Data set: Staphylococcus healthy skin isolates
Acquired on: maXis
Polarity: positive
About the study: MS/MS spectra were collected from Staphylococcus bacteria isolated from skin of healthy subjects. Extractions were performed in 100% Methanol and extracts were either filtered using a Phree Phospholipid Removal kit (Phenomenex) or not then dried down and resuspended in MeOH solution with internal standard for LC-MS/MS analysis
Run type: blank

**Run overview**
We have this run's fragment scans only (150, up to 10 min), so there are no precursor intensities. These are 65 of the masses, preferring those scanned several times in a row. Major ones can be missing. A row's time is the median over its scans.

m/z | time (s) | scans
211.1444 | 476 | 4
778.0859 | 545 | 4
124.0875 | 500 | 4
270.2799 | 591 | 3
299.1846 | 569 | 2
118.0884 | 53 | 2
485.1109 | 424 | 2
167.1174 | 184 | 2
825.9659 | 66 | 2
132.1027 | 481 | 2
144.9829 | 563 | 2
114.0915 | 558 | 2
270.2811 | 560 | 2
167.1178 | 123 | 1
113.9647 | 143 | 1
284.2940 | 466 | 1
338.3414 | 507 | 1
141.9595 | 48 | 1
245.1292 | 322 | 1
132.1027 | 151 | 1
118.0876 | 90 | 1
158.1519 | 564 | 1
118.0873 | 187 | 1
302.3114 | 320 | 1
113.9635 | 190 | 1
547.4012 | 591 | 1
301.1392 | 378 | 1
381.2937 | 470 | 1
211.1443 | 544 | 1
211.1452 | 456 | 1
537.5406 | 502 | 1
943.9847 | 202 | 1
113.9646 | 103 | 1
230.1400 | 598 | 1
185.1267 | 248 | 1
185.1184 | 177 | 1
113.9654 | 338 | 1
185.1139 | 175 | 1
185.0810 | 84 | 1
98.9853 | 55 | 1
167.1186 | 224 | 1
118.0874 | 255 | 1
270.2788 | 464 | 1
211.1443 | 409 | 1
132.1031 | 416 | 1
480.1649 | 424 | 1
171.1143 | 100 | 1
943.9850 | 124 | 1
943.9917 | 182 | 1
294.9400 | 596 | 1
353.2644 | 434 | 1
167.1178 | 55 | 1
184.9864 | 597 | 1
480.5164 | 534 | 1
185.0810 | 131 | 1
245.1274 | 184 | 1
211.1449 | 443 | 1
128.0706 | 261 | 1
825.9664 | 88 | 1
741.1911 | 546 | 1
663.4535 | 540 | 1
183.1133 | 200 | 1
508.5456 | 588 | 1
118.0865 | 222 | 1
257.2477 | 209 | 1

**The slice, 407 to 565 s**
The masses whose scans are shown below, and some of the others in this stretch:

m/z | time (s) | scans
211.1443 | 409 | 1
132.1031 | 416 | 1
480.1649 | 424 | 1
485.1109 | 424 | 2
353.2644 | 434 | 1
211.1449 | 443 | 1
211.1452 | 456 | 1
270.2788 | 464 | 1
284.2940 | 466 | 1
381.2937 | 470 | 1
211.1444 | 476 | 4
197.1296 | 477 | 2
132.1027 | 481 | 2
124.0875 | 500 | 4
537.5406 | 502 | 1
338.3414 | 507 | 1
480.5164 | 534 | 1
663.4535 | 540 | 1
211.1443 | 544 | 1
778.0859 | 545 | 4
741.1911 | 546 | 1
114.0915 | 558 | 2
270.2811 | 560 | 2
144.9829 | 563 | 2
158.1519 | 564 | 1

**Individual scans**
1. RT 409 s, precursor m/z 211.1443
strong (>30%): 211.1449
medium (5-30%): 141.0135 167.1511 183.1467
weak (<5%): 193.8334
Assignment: Best ion formula, uncertain: C11H19N2O2+.
Candidates for C11H18N2O2 [M+H]+, with the chance of each:
- Cyclo(proline-leucine), CC(C)CC1NC(=O)C2CCCN2C1=O 0.34
- not listed 0.66

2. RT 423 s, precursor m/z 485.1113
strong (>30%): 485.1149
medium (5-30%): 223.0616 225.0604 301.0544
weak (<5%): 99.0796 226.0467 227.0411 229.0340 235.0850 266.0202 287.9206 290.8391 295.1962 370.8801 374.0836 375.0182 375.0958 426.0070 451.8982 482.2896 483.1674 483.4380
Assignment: Best ion formula, uncertain: C23H21F3N2NaO3S+. This ion alone may not settle the call.

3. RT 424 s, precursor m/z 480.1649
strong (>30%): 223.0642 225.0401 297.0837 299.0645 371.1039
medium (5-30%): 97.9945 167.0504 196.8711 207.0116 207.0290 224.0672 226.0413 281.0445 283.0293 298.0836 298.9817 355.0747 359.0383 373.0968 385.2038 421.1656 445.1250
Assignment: Tentative formulas, best first: C26H26NO8+, score 0.35; C23H30NO8S+, score 0.08. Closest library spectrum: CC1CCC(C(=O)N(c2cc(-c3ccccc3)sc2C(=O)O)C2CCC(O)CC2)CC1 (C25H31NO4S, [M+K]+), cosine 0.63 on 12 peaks; too weak to name it.

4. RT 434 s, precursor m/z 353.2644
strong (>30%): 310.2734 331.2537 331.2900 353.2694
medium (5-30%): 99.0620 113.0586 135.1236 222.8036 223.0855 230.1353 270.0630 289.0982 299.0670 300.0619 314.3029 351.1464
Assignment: The ion is C19H38NaO4+. This ion alone may not settle the call. Some main peaks are unassigned, so the spectrum may be mixed.

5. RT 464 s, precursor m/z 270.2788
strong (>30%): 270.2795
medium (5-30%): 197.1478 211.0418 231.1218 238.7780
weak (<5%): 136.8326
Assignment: Best ion formula, uncertain: C17H36NO+.

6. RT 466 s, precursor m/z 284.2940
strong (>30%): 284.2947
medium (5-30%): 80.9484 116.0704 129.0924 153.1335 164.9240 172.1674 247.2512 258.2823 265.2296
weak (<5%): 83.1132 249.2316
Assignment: Best ion formula, uncertain: C18H38NO+.

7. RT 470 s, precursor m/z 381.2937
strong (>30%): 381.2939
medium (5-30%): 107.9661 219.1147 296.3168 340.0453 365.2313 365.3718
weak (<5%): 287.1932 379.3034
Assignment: The ion is C21H42NaO4+. This ion alone may not settle the call.

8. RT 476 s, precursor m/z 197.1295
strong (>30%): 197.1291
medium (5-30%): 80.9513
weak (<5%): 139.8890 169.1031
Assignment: Best ion formula, uncertain: C10H17N2O2+. A better scan would help confirm this.

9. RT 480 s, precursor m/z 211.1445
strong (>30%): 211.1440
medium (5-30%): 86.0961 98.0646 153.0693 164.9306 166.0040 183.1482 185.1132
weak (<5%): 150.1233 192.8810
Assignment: Losses from the precursor: CO to 183.1482. The ion is C11H19N2O2+. A better scan would help confirm this.

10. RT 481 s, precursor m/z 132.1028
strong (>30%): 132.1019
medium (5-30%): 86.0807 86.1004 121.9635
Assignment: Best ion formula, uncertain: C6H14NO2+.

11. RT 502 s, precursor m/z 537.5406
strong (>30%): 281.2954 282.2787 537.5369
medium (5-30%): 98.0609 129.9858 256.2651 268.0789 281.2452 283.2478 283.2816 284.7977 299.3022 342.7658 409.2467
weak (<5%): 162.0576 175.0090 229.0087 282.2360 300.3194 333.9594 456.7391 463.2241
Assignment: [M+H]+ of C34H68N2O2; a weak lead is N-[2-(hexadecanoylamino)ethyl]hexadecanamide, CCCCCCCCCCCCCCCC(=O)NCCNC(=O)CCCCCCCCCCCCCCC or something close to it.

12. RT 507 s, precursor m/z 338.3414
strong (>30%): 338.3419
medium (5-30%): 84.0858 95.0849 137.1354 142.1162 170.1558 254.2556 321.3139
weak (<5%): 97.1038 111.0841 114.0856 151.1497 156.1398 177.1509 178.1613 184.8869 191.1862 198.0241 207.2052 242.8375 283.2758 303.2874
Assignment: Losses from the precursor: NH3 to 321.3139. Assigned ions: 321.3139 C22H41O+, 95.0849 C7H11+. Best ion formula, uncertain: C22H44NO+.

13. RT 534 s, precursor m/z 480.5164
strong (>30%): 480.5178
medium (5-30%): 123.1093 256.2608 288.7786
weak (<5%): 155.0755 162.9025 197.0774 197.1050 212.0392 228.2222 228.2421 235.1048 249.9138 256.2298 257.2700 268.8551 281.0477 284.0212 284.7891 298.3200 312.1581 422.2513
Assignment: Best ion formula, uncertain: C32H66NO+. A better scan would help confirm this.

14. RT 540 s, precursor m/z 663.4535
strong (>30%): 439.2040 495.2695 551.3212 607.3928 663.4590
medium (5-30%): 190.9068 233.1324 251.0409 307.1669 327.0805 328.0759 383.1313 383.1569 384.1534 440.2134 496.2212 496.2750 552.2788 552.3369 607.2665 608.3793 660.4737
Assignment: Likely formula C42H63O4P ([M+H]+, ion C42H64O4P+).
Candidates for C42H63O4P [M+H]+, with the chance of each:
- Tris(2,4-di-tert-butylphenyl)phosphate, CC(C)(C)c1ccc(OP(=O)(Oc2ccc(C(C)(C)C)cc2C(C)(C)C)Oc2ccc(C(C)(C)C)cc2C(C)(C)C)c(C(C)(C)C)c1 0.21
- not listed 0.79

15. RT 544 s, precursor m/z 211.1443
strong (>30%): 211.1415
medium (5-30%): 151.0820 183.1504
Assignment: Losses from the precursor: CO to 183.1504. Likely formula C11H18N2O2 ([M+H]+, ion C11H19N2O2+). A better scan would help confirm this.
Candidates for C11H18N2O2 [M+H]+, with the chance of each:
- Cyclo(proline-leucine), CC(C)CC1NC(=O)C2CCCN2C1=O 0.17
- not listed 0.83

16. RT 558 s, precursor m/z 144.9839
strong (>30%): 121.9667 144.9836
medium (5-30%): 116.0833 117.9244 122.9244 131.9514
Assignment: Best ion formula, uncertain: C5H2N2NaS+. A better scan would help confirm this. Some main peaks are unassigned, so the spectrum may be mixed.

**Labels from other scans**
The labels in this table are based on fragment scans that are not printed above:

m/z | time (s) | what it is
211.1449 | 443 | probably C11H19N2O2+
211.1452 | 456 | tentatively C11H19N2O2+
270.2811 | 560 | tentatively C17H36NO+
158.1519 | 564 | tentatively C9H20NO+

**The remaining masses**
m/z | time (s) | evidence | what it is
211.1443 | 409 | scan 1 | tentatively C11H19N2O2+
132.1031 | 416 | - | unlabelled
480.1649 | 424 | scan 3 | unlabelled
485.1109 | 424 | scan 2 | tentatively C23H21F3N2NaO3S+
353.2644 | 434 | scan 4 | probably C19H38NaO4+ (the spectrum may be mixed)
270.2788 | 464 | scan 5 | tentatively C17H36NO+
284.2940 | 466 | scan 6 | tentatively C18H38NO+
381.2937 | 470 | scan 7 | probably C21H42NaO4+
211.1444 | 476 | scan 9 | probably C11H19N2O2+
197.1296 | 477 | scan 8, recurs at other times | tentatively C10H17N2O2+ (perhaps background, or a peak's tail)
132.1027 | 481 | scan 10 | tentatively C6H14NO2+
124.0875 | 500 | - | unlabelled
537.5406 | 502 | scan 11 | tentatively N-[2-(hexadecanoylamino)ethyl]hexadecanamide or an isomer, C34H68N2O2 [M+H]+, usually a lab contaminant
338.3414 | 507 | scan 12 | tentatively C22H44NO+
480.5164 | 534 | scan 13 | tentatively C32H66NO+
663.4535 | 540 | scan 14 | probably C42H63O4P [M+H]+
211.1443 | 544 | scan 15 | probably C11H18N2O2 [M+H]+
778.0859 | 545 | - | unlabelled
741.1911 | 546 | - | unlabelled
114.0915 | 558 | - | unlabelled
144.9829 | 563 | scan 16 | tentatively C5H2N2NaS+ (the spectrum may be mixed)